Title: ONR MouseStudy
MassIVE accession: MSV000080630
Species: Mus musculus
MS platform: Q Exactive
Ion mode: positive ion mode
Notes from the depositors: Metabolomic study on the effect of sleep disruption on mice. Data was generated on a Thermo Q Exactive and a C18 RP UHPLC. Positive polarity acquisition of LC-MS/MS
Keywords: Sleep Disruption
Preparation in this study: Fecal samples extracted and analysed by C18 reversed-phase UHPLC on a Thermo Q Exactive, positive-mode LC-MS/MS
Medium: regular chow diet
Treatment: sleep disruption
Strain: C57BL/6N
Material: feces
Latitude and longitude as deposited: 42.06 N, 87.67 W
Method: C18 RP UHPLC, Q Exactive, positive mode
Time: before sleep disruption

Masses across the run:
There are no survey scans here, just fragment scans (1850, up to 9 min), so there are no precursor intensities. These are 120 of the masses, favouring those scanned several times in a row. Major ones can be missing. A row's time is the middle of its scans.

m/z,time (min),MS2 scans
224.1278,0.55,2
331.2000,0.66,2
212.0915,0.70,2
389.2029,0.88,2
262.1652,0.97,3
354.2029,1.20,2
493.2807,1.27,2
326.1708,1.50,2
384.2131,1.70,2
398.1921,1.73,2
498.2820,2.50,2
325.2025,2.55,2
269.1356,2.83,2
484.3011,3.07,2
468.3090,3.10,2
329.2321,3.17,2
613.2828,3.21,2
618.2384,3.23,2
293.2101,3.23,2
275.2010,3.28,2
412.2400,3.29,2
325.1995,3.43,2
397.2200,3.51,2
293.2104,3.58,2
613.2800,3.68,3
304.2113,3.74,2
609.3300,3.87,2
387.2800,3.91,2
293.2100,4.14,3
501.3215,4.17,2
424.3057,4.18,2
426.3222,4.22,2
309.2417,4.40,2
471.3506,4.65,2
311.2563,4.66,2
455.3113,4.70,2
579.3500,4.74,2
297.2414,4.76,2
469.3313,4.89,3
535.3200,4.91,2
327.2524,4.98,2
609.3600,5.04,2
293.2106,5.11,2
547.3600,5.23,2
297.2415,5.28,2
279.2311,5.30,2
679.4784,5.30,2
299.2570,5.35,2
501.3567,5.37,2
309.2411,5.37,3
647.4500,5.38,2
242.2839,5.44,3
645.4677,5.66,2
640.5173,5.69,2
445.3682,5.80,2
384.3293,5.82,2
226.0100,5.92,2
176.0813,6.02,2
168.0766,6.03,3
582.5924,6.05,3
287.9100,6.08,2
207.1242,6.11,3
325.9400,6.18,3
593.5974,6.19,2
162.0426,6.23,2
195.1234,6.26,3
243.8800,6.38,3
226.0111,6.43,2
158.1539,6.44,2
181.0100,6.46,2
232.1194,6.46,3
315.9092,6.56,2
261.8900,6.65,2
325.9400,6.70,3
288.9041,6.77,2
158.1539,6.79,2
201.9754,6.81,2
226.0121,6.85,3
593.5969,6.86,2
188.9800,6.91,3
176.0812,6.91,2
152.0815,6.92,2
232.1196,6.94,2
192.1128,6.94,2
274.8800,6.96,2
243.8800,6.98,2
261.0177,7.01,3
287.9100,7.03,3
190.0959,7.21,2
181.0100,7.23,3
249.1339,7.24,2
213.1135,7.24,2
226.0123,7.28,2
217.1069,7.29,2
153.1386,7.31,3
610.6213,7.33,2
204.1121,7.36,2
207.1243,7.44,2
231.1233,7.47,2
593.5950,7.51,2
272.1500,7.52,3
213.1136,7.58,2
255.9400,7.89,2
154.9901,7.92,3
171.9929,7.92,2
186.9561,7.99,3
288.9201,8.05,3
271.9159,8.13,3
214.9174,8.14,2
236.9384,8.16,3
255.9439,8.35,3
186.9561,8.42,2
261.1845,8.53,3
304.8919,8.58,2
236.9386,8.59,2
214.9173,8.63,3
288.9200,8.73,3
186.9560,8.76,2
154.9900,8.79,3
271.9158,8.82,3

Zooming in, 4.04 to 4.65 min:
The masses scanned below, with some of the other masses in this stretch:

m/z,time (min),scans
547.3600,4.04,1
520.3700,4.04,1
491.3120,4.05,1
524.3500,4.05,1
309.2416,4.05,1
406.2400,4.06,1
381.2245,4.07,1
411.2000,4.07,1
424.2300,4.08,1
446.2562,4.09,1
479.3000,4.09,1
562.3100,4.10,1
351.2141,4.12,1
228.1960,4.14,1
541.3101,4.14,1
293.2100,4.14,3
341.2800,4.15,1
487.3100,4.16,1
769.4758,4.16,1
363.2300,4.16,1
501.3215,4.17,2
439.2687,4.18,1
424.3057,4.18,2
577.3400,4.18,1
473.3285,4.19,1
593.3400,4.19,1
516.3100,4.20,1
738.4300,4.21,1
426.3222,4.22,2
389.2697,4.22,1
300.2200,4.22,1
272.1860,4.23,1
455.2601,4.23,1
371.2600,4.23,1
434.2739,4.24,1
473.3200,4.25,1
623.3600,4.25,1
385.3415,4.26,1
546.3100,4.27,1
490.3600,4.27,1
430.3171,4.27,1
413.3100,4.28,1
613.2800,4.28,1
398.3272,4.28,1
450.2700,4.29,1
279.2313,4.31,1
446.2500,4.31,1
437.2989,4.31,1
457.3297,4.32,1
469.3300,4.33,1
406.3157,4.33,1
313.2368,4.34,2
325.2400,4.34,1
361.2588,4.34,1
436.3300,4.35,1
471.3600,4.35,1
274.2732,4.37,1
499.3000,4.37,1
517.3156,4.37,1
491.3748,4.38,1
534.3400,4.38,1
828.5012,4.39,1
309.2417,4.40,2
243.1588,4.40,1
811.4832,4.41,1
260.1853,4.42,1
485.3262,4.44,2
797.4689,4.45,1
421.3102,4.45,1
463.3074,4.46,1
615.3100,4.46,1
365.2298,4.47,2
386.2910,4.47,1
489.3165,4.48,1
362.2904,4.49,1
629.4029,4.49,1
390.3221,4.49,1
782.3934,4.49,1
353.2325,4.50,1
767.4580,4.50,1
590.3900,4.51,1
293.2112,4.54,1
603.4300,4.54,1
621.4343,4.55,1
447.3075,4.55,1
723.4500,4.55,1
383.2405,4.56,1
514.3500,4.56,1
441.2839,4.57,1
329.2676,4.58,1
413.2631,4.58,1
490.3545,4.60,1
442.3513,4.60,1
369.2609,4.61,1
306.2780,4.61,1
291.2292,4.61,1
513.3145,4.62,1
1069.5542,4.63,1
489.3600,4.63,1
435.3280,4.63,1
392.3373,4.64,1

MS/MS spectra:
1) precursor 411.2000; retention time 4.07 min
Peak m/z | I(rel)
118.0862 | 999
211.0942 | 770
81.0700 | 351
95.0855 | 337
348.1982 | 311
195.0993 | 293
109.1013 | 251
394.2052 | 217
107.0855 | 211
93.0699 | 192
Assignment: Small ions: 118.0862 C5H12NO2+, 109.1013 C8H13+, 107.0855 C8H11+, 95.0855 C7H11+, 93.0699 C7H9+, 81.0700 C6H9+. No confident formula. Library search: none.

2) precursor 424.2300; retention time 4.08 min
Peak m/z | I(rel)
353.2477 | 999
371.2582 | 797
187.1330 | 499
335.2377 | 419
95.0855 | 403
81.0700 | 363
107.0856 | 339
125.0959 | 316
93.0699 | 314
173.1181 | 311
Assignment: Small ions: 107.0856 C8H11+, 95.0855 C7H11+, 93.0699 C7H9+, 81.0700 C6H9+. No confident formula. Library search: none.

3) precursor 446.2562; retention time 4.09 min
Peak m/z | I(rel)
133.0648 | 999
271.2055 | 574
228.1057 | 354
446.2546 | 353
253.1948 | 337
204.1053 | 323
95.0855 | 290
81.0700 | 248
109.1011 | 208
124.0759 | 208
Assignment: Tentative composition C22H40NO6S+.
Fragment ions: 81.0700: C6H9+ | 95.0855: C7H11+ | 109.1011: C8H13+ | 124.0759: C7H10NO+ | 133.0648: C9H9O+ | 204.1053: C9H18NO2S+ | 228.1057: C11H18NO2S+ | 253.1948: C19H25+ | 271.2055: C19H27O+ | 446.2546: C22H40NO6S+ (precursor)

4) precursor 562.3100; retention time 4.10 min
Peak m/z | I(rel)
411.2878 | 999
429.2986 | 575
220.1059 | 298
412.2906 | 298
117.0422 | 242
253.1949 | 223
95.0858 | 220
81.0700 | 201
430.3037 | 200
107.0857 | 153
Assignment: Small ions: 107.0857 C8H11+, 95.0858 C7H11+, 81.0700 C6H9+. No confident formula. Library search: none.

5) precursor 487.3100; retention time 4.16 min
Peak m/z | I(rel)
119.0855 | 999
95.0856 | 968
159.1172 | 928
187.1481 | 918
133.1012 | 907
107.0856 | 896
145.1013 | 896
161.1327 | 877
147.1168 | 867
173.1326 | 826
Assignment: Small ions: 173.1326 C13H17+, 161.1327 C12H17+, 159.1172 C12H15+, 147.1168 C11H15+, 145.1013 C11H13+, 119.0855 C9H11+, 107.0856 C8H11+, 95.0856 C7H11+. Formula candidates: C35H39N2+, score 0.14; C26H47O6S+, score 0.09. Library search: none.

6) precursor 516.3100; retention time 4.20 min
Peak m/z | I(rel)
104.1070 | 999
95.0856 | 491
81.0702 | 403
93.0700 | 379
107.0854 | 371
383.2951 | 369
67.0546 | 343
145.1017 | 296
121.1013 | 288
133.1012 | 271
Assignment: Small ions: 145.1017 C11H13+, 107.0854 C8H11+, 104.1070 C5H14NO+, 95.0856 C7H11+, 93.0700 C7H9+, 81.0702 C6H9+, 67.0546 C5H7+. Formula candidates: C33H42NO4+, score 0.28; C26H47NO7P+, score 0.17. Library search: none.

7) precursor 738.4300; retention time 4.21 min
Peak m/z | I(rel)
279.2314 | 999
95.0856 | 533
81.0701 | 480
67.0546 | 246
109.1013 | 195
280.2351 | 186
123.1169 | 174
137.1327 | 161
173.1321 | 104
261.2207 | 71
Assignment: Tentative composition C36H68NO10S2+. Another ion of the same compound would help confirm this.
Fragment ions: 67.0546: C5H7+ | 81.0701: C6H9+ | 95.0856: C7H11+ | 109.1013: C8H13+ | 123.1169: C9H15+ | 137.1327: C10H17+ | 173.1321: C13H17+ | 261.2207: C18H29O+ | 279.2314: C18H31O2+

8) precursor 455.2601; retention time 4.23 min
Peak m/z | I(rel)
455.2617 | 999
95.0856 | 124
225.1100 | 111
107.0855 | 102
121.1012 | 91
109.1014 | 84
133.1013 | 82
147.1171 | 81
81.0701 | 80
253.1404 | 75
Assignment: Ion formula C24H39O8+; adduct and structure open.
Fragment ions: 81.0701: C6H9+ | 95.0856: C7H11+ | 107.0855: C8H11+ | 109.1014: C8H13+ | 147.1171: C11H15+ | 455.2617: C24H39O8+ (precursor)

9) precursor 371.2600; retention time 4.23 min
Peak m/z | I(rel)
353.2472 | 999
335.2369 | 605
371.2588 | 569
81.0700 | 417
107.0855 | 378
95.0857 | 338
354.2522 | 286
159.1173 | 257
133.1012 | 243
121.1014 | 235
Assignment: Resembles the [M+H-H2O]+ spectrum of Deoxycholic acid (CC(CCC(=O)O)C1CCC2C3CCC4CC(O)CCC4(C)C3CC(O)C12C, m/z 375.2894); the precursor differs by -H4. (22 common, 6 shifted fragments) Ion formula C24H35O3+. Treat the relationship as a lead only.
Fragment ions: 81.0700: C6H9+ | 95.0857: C7H11+ | 107.0855: C8H11+ | 159.1173: C12H15+ | 335.2369: C24H31O+ (loss of 2 H2O) | 353.2472: C24H33O2+ (loss of H2O) | 371.2588: C24H35O3+ (precursor)

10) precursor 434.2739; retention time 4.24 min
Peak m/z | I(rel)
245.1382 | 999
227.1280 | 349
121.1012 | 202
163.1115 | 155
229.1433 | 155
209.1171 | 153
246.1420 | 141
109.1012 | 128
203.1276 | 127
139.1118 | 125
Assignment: Ion C21H40NO8+, likely [M+NH4]+ of C21H36O8; structure open.
Fragment ions: 109.1012: C8H13+ | 139.1118: C9H15O+ | 163.1115: C11H15O+ | 203.1276: C10H19O4+ | 209.1171: C12H17O3+ | 227.1280: C12H19O4+ | 229.1433: C12H21O4+ | 245.1382: C12H21O5+

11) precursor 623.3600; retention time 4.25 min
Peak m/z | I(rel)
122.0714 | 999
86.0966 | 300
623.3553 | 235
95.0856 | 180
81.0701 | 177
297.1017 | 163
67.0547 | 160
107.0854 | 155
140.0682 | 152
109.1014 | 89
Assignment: Small ions: 109.1014 C8H13+, 107.0854 C8H11+, 95.0856 C7H11+, 86.0966 C5H12N+, 81.0701 C6H9+, 67.0547 C5H7+. No confident formula. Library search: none.

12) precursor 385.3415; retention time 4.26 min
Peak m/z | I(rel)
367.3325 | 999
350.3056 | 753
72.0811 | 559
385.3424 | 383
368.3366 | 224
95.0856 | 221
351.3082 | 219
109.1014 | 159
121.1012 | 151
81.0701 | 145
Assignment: Ion C22H45N2O3+, likely [M+H]+ of C22H44N2O3; structure open.
Fragment ions: 72.0811: C4H10N+ | 81.0701: C6H9+ | 95.0856: C7H11+ | 109.1014: C8H13+ | 350.3056: C22H40NO2+ (loss of H2O + NH3) | 367.3325: C22H43N2O2+ (loss of H2O) | 385.3424: C22H45N2O3+ (precursor)

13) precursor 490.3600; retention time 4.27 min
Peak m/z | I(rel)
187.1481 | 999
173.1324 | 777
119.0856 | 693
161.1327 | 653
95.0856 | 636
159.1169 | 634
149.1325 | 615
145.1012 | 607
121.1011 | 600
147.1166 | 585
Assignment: Small ions: 173.1324 C13H17+, 161.1327 C12H17+, 159.1169 C12H15+, 149.1325 C11H17+, 147.1166 C11H15+, 145.1012 C11H13+, 119.0856 C9H11+, 95.0856 C7H11+. No confident formula. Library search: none.

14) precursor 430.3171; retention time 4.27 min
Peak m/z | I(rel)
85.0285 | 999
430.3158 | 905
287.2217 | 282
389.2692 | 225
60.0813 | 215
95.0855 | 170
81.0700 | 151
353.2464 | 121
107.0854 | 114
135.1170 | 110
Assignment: acylcarnitine; CAR 16:1;O2; C23H43NO6; [M+H]+.
Fragment ions: 60.0813: C3H10N+ | 81.0700: C6H9+ | 85.0285: C4H5O2+ | 95.0855: C7H11+ | 107.0854: C8H11+ | 135.1170: C10H15+ | 287.2217: C16H31O4+ | 430.3158: C23H44NO6+ (precursor)

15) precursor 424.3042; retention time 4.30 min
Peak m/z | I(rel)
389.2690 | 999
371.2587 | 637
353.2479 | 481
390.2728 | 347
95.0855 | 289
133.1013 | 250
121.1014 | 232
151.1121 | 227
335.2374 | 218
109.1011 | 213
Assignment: Tentative composition C24H42NO5+.
Fragment ions: 95.0855: C7H11+ | 109.1011: C8H13+ | 151.1121: C10H15O+ | 335.2374: C24H31O+ | 353.2479: C24H33O2+ | 371.2587: C24H35O3+ (loss of 2 H2O + NH3) | 389.2690: C24H37O4+ (loss of H2O + NH3)

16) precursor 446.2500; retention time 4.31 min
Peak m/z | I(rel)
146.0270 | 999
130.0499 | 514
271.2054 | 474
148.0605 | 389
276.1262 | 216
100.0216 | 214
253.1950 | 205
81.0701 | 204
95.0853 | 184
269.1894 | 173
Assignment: Small ions: 130.0499 C5H8NO3+, 95.0853 C7H11+, 81.0701 C6H9+. No confident formula. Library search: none.

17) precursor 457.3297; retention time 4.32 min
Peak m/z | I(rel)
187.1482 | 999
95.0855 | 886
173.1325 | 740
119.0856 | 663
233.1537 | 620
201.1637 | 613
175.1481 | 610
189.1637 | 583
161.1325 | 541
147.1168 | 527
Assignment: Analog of Platanic acid (CC(=O)C1CCC2(C(=O)O)CCC3(C)C(CCC4C5(C)CCC(O)C(C)(C)C5CCC43C)C12); mass difference -2.0157, -H2. 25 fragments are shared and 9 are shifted. Ion C29H45O4+, neutral C29H44O4. Probably two fewer hydrogens (one more ring or double bond); the site is not known. The link is tentative.
Fragment ions: 95.0855: C7H11+ | 119.0856: C9H11+ | 147.1168: C11H15+ | 161.1325: C12H17+ | 173.1325: C13H17+ | 175.1481: C13H19+ | 187.1482: C14H19+ | 189.1637: C14H21+ | 201.1637: C15H21+ | 233.1537: C15H21O2+

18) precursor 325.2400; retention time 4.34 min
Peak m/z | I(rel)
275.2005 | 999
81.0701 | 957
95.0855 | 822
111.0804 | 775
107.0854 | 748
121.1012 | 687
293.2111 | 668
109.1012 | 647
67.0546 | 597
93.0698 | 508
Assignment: Ion formula C19H33O4+; adduct and structure open.
Fragment ions: 67.0546: C5H7+ | 81.0701: C6H9+ | 93.0698: C7H9+ | 95.0855: C7H11+ | 107.0854: C8H11+ | 109.1012: C8H13+ | 111.0804: C7H11O+ | 275.2005: C18H27O2+ | 293.2111: C18H29O3+ (loss of CH4O)

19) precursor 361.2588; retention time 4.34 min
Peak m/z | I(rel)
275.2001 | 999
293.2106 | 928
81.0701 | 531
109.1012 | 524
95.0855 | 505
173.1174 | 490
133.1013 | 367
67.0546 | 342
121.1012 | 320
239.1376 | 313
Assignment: A weak lead: FA 18:1;O4 methyl ester, C19H36O6, [M+H]+.
Fragment ions: 67.0546: C5H7+ | 81.0701: C6H9+ | 95.0855: C7H11+ | 109.1012: C8H13+ | 173.1174: C9H17O3+ | 275.2001: C18H27O2+ | 293.2106: C18H29O3+

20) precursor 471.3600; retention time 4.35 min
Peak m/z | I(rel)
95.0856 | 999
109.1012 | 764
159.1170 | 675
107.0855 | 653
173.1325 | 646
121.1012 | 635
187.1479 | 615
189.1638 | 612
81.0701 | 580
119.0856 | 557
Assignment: Small ions: 173.1325 C13H17+, 159.1170 C12H15+, 119.0856 C9H11+, 109.1012 C8H13+, 107.0855 C8H11+, 95.0856 C7H11+, 81.0701 C6H9+. Formula candidates: C34H47O+, score 0.41. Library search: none.

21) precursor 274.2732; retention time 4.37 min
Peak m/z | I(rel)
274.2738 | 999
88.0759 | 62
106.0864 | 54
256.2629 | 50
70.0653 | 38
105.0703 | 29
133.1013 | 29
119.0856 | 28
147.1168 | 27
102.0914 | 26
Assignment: Ion formula C16H36NO2+; adduct and structure open.
Fragment ions: 256.2629: C16H34NO+ (loss of H2O) | 274.2738: C16H36NO2+ (precursor)

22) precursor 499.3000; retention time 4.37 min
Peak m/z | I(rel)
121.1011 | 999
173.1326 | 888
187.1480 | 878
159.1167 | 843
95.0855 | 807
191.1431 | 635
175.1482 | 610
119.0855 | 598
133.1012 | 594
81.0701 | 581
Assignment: Ion formula C30H43O6+; adduct and structure open. Class: Prenol lipids.
Fragment ions: 81.0701: C6H9+ | 95.0855: C7H11+ | 119.0855: C9H11+ | 159.1167: C12H15+ | 173.1326: C13H17+ | 175.1482: C13H19+ | 187.1480: C14H19+ | 191.1431: C13H19O+

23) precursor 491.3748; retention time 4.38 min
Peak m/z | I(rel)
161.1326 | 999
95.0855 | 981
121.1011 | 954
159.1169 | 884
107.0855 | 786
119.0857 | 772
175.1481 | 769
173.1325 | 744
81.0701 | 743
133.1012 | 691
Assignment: Ion C30H51O5+, likely [M+H]+ of C30H50O5; structure open. Class: Prenol lipids.
Fragment ions: 81.0701: C6H9+ | 95.0855: C7H11+ | 107.0855: C8H11+ | 119.0857: C9H11+ | 159.1169: C12H15+ | 161.1326: C12H17+ | 173.1325: C13H17+ | 175.1481: C13H19+

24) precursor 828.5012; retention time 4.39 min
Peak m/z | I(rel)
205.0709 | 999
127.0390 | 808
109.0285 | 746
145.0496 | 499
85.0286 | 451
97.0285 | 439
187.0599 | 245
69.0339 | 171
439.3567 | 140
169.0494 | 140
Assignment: Ion C43H74NO14+, likely [M+NH4]+ of C43H70O14; structure open. Class: Prenol lipids.
Fragment ions: 69.0339: C4H5O+ | 85.0286: C4H5O2+ | 97.0285: C5H5O2+ | 109.0285: C6H5O2+ | 127.0390: C6H7O3+ | 145.0496: C6H9O4+ | 169.0494: C8H9O4+ | 187.0599: C8H11O5+ | 205.0709: C8H13O6+ | 439.3567: C30H47O2+

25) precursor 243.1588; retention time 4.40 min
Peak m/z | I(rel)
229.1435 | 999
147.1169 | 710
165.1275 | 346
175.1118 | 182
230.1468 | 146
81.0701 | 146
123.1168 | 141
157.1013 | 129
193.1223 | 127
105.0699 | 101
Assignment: A weak lead: FA 12:2;O2 methyl ester, C13H22O4, [M+H]+.
Fragment ions: 81.0701: C6H9+ | 105.0699: C8H9+ | 123.1168: C9H15+ | 147.1169: C11H15+ | 157.1013: C12H13+ | 165.1275: C11H17O+ (loss of C2H6O3) | 175.1118: C12H15O+ | 193.1223: C12H17O2+ | 229.1435: C12H21O4+ (loss of CH2)

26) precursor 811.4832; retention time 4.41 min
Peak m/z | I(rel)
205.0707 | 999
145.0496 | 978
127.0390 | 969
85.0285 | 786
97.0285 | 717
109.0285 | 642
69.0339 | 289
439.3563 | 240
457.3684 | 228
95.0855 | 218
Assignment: Ion C43H71O14+, likely [M+H]+ of C43H70O14; structure open. Class: Prenol lipids.
Fragment ions: 69.0339: C4H5O+ | 85.0285: C4H5O2+ | 95.0855: C7H11+ | 97.0285: C5H5O2+ | 109.0285: C6H5O2+ | 127.0390: C6H7O3+ | 145.0496: C6H9O4+ | 205.0707: C8H13O6+ | 439.3563: C30H47O2+ | 457.3684: C30H49O3+

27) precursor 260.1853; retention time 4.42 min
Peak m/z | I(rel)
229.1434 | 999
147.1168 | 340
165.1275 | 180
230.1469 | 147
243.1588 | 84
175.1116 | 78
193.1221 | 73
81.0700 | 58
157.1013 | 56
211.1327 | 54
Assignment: Appears at about the same time as scan 25, and the two masses fit one molecule, C13H22O4, as [M+H]+ there and [M+NH4]+ here. That would make the ion C13H26NO4+.
Fragment ions: 81.0700: C6H9+ | 147.1168: C11H15+ | 157.1013: C12H13+ | 165.1275: C11H17O+ | 175.1116: C12H15O+ | 193.1221: C12H17O2+ | 211.1327: C12H19O3+ | 229.1434: C12H21O4+ (loss of CH5N) | 243.1588: C13H23O4+ (loss of NH3)

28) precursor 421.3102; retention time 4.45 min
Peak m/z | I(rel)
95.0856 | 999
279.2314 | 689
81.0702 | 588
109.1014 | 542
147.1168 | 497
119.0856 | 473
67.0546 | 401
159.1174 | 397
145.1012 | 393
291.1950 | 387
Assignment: Ion formula C29H41O2+; adduct and structure open. A better scan would help confirm this.
Fragment ions: 67.0546: C5H7+ | 81.0702: C6H9+ | 95.0856: C7H11+ | 109.1014: C8H13+ | 119.0856: C9H11+ | 145.1012: C11H13+ | 147.1168: C11H15+ | 159.1174: C12H15+ | 279.2314: C18H31O2+

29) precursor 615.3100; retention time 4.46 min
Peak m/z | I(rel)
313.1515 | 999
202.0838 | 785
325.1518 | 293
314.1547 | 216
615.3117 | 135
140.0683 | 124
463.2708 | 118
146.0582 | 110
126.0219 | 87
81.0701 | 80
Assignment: [M+Na]+ of C33H44N4O6; best candidate, uncertain: Urobilinogen, CCC1=C(C)C(Cc2[nH]c(Cc3[nH]c(CC4NC(=O)C(C)=C4CC)c(C)c3CCC(=O)O)c(CCC(=O)O)c2C)NC1=O. Class: Tetrapyrroles and derivatives.
Fragment ions: 81.0701: C6H9+ | 140.0683: C5H11NNaO2+ | 146.0582: C7H9NNaO+ | 615.3117: C33H44N4NaO6+ (precursor)
Chance of each structure for C33H44N4O6 [M+Na]+: Urobilinogen, CCC1=C(C)C(Cc2[nH]c(Cc3[nH]c(CC4NC(=O)C(C)=C4CC)c(C)c3CCC(=O)O)c(CCC(=O)O)c2C)NC1=O 70% | CCC1=C(C)C(Cc2[nH]c(Cc3[nH]c(CC4NC(=O)C(CC)=C4C)c(C)c3CCC(=O)O)c(CCC(=O)O)c2C)NC1=O 8% | not listed 22%

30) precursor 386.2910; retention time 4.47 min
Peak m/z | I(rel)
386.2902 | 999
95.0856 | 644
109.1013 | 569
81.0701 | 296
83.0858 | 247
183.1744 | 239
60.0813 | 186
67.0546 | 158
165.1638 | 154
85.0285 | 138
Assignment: Ion formula C21H40NO5+; adduct and structure open.
Fragment ions: 60.0813: C3H10N+ | 67.0546: C5H7+ | 81.0701: C6H9+ | 83.0858: C6H11+ | 85.0285: C4H5O2+ | 95.0856: C7H11+ | 109.1013: C8H13+ | 165.1638: C12H21+ | 183.1744: C12H23O+ | 386.2902: C21H40NO5+ (precursor)

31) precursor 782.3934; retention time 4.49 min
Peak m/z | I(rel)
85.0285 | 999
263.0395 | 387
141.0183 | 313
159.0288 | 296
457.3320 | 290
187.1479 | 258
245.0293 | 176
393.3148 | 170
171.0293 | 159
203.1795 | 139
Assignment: Ion C39H60NO15+, likely [M+NH4]+ of C39H56O15; structure open.
Fragment ions: 85.0285: C4H5O2+ | 141.0183: C6H5O4+ | 159.0288: C6H7O5+ | 171.0293: C7H7O5+ | 187.1479: C14H19+ | 203.1795: C15H23+ | 245.0293: C9H9O8+ | 263.0395: C9H11O9+ | 393.3148: C28H41O+ | 457.3320: C29H45O4+

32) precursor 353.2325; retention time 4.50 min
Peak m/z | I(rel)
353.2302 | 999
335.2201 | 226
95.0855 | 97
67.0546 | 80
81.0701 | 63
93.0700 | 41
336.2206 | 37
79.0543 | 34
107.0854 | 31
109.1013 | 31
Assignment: Ion formula C20H33O5+; adduct and structure open.
Fragment ions: 67.0546: C5H7+ | 79.0543: C6H7+ | 81.0701: C6H9+ | 93.0700: C7H9+ | 95.0855: C7H11+ | 107.0854: C8H11+ | 109.1013: C8H13+ | 335.2201: C20H31O4+ (loss of H2O) | 353.2302: C20H33O5+ (precursor)

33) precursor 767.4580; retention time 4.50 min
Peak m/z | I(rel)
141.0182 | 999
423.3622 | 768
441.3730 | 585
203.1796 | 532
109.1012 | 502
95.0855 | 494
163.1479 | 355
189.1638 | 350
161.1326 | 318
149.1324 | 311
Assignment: [M+H]+ of C41H66O13; probably Soyasaponin IV, CC1(C)CC(O)C2(C)CCC3(C)C(=CCC4C5(C)CCC(OC6OC(C(=O)O)C(O)C(O)C6OC6OCC(O)C(O)C6O)C(C)(CO)C5CCC43C)C2C1 or a near isomer.
Fragment ions: 95.0855: C7H11+ | 109.1012: C8H13+ | 141.0182: C6H5O4+ | 149.1324: C11H17+ | 161.1326: C12H17+ | 163.1479: C12H19+ | 189.1638: C14H21+ | 203.1796: C15H23+ | 423.3622: C30H47O+ | 441.3730: C30H49O2+
Chance of each structure for C41H66O13 [M+H]+: Soyasaponin IV, CC1(C)CC(O)C2(C)CCC3(C)C(=CCC4C5(C)CCC(OC6OC(C(=O)O)C(O)C(O)C6OC6OCC(O)C(O)C6O)C(C)(CO)C5CCC43C)C2C1 18% | not listed 82%

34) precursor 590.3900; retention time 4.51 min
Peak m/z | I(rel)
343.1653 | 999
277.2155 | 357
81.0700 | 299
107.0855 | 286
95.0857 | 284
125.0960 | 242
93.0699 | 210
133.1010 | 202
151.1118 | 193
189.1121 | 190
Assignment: Small ions: 107.0855 C8H11+, 95.0857 C7H11+, 93.0699 C7H9+, 81.0700 C6H9+. Formula candidates: C30H56NO10+, score 0.31. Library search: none.

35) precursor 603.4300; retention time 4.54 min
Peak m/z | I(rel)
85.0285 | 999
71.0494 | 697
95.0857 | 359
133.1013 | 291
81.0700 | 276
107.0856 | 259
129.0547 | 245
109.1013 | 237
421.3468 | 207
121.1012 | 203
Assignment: Ion formula C36H59O7+; adduct and structure open. Class: Prenol lipids.
Fragment ions: 71.0494: C4H7O+ | 81.0700: C6H9+ | 85.0285: C4H5O2+ | 95.0857: C7H11+ | 107.0856: C8H11+ | 109.1013: C8H13+ | 129.0547: C6H9O3+ | 421.3468: C30H45O+

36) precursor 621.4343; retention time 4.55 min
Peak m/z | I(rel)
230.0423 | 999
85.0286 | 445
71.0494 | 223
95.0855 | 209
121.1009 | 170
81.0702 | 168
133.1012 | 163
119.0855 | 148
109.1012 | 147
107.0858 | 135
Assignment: Ion C36H61O8+, likely [M+H]+ of C36H60O8; structure open. Class: Prenol lipids.
Fragment ions: 71.0494: C4H7O+ | 81.0702: C6H9+ | 85.0286: C4H5O2+ | 95.0855: C7H11+ | 107.0858: C8H11+ | 109.1012: C8H13+ | 119.0855: C9H11+

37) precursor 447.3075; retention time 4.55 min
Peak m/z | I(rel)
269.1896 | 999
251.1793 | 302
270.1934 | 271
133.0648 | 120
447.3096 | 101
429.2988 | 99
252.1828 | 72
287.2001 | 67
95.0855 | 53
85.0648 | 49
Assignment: Ion C27H43O5+, likely [M+H]+ of C27H42O5; structure open.
Fragment ions: 85.0648: C5H9O+ | 95.0855: C7H11+ | 133.0648: C9H9O+ | 269.1896: C19H25O+ | 287.2001: C19H27O2+ | 429.2988: C27H41O4+ (loss of H2O) | 447.3096: C27H43O5+ (precursor)

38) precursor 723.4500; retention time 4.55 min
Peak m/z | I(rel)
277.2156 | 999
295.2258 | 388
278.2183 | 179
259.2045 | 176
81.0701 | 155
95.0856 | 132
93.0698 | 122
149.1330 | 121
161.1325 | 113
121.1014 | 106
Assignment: Small ions: 161.1325 C12H17+, 149.1330 C11H17+, 95.0856 C7H11+, 93.0698 C7H9+, 81.0701 C6H9+. Formula candidates: C36H67O14+, score 0.28. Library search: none.

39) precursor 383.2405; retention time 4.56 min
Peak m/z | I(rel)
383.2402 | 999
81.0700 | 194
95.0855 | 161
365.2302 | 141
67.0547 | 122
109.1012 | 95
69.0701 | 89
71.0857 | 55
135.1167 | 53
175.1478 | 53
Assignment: Precursor loses H2O to 365.2302. Small ions: 135.1167 C10H15+, 109.1012 C8H13+, 95.0855 C7H11+, 81.0700 C6H9+, 71.0857 C5H11+, 69.0701 C5H9+, 67.0547 C5H7+. No confident formula. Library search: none.

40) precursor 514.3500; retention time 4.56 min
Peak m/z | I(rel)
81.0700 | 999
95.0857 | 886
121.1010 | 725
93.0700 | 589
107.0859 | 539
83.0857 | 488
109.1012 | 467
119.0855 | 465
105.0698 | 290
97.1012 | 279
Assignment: Small ions: 119.0855 C9H11+, 109.1012 C8H13+, 107.0859 C8H11+, 105.0698 C8H9+, 97.1012 C7H13+, 95.0857 C7H11+, 93.0700 C7H9+, 83.0857 C6H11+, 81.0700 C6H9+. Formula candidates: C31H48NO5+, score 0.16; C24H53NO8P+, score 0.10. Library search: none.

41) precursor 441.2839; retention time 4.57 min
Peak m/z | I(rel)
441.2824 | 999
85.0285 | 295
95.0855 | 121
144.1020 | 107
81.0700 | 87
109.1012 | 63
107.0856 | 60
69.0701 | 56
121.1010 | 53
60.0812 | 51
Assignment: Small ions: 109.1012 C8H13+, 107.0856 C8H11+, 95.0855 C7H11+, 85.0285 C4H5O2+, 81.0700 C6H9+, 69.0701 C5H9+, 60.0812 C3H10N+. Formula candidates: C25H37N4O3+, score 0.16. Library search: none.

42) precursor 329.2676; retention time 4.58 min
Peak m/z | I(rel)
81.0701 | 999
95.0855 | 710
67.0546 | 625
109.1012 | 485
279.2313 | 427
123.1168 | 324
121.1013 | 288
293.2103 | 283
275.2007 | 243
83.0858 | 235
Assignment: Ion C19H37O4+, likely [M+H]+ of C19H36O4; structure open.
Fragment ions: 67.0546: C5H7+ | 81.0701: C6H9+ | 83.0858: C6H11+ | 95.0855: C7H11+ | 109.1012: C8H13+ | 123.1168: C9H15+ | 279.2313: C18H31O2+

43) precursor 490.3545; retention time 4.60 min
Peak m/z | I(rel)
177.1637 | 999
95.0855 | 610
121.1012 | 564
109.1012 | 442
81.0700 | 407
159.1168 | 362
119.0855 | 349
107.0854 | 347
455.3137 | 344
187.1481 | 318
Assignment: Ion C29H48NO5+, likely [M+NH4]+ of C29H44O5; structure open.
Fragment ions: 81.0700: C6H9+ | 95.0855: C7H11+ | 107.0854: C8H11+ | 109.1012: C8H13+ | 119.0855: C9H11+ | 159.1168: C12H15+ | 177.1637: C13H21+ | 187.1481: C14H19+ | 455.3137: C29H43O4+ (loss of H2O + NH3)

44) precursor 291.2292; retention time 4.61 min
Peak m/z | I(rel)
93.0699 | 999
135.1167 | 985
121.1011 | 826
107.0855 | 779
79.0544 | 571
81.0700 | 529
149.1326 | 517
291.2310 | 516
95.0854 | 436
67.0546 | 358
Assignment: Ion formula C19H31O2+; adduct and structure open. Class: Fatty Acyls.
Fragment ions: 67.0546: C5H7+ | 79.0544: C6H7+ | 81.0700: C6H9+ | 93.0699: C7H9+ | 95.0854: C7H11+ | 107.0855: C8H11+ | 135.1167: C10H15+ | 149.1326: C11H17+ | 291.2310: C19H31O2+ (precursor)

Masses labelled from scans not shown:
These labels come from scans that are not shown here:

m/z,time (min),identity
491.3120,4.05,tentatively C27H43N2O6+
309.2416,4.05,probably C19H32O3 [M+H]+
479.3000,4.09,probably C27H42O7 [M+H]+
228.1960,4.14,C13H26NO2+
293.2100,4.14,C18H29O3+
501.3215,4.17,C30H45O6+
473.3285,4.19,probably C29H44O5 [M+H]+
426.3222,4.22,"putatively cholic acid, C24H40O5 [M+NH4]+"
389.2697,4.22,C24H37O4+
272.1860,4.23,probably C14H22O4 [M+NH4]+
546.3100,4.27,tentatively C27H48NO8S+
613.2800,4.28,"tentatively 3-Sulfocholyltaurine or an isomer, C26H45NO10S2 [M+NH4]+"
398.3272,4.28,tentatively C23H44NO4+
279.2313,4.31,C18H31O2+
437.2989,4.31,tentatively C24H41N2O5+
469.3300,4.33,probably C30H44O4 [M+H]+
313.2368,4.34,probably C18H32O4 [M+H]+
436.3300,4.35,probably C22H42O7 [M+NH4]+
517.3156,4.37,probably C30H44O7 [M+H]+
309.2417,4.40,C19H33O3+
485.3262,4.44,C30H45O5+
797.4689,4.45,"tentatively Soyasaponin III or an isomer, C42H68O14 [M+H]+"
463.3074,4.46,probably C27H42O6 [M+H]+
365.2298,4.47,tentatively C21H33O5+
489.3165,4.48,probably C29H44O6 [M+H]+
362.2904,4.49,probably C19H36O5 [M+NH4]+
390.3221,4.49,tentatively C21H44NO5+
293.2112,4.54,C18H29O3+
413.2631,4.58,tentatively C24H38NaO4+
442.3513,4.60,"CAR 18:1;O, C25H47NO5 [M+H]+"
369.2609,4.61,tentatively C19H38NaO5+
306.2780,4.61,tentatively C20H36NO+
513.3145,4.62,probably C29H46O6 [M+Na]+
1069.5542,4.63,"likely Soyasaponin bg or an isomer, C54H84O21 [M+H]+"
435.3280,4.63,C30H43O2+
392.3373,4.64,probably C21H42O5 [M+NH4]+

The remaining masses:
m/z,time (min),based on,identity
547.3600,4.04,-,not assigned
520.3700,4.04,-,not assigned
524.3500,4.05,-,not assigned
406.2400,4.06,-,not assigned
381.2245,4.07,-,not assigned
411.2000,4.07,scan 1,not assigned
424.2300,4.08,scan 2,not assigned
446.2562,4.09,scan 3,tentatively C22H40NO6S+
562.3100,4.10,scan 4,not assigned
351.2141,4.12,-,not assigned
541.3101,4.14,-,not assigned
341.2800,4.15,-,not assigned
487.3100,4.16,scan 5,not assigned
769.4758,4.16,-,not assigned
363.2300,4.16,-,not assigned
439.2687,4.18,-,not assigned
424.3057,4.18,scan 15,tentatively C24H42NO5+
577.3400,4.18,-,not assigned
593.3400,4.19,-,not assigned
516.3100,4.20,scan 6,not assigned
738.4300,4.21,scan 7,tentatively C36H68NO10S2+
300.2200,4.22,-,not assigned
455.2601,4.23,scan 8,C24H39O8+
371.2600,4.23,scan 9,C24H35O3+
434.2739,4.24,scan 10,probably C21H36O8 [M+NH4]+
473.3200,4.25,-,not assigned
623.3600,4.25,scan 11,not assigned
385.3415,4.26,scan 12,probably C22H44N2O3 [M+H]+
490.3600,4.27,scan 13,not assigned
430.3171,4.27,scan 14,"CAR 16:1;O2, C23H43NO6 [M+H]+"
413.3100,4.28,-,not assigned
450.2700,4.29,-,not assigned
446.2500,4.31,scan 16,not assigned
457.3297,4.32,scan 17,C29H45O4+
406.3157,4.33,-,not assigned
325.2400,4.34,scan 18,C19H33O4+
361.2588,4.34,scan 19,"tentatively FA 18:1;O4 methyl ester, C19H36O6 [M+H]+"
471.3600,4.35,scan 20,not assigned
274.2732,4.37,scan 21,C16H36NO2+
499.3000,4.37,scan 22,C30H43O6+
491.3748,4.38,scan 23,probably C30H50O5 [M+H]+
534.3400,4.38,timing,probably [M+NH4]+ of the molecule that gives 517.3156 (C30H44O7)
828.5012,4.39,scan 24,probably C43H70O14 [M+NH4]+
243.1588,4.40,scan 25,"tentatively FA 12:2;O2 methyl ester, C13H22O4 [M+H]+"
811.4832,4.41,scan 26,probably C43H70O14 [M+H]+
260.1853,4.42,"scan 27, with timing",probably [M+NH4]+ of the molecule that gives 243.1588 (tentatively FA 12:2;O2 methyl ester)
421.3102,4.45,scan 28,probably C29H41O2+
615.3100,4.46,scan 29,"tentatively Urobilinogen, C33H44N4O6 [M+Na]+"
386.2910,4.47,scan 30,C21H40NO5+
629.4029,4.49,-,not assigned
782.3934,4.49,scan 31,probably C39H56O15 [M+NH4]+
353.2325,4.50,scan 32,C20H33O5+
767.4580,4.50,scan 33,"likely Soyasaponin IV or an isomer, C41H66O13 [M+H]+"
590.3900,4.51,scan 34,not assigned
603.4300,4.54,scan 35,C36H59O7+
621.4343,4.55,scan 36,probably C36H60O8 [M+H]+
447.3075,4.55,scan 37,probably C27H42O5 [M+H]+
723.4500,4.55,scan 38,not assigned
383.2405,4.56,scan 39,not assigned
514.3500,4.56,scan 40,not assigned
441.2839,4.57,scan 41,not assigned
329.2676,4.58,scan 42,probably C19H36O4 [M+H]+
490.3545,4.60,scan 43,probably C29H44O5 [M+NH4]+
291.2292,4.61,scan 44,C19H31O2+
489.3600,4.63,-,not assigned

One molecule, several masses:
- At 4.37 min, 2 masses probably come from one molecule, C30H44O7: 517.3156 [M+H]+ and 534.3400 [M+NH4]+.
- At 4.40 min, 2 masses probably come from one molecule, tentatively FA 12:2;O2 methyl ester (C13H22O4): 243.1588 [M+H]+ and 260.1853 [M+NH4]+.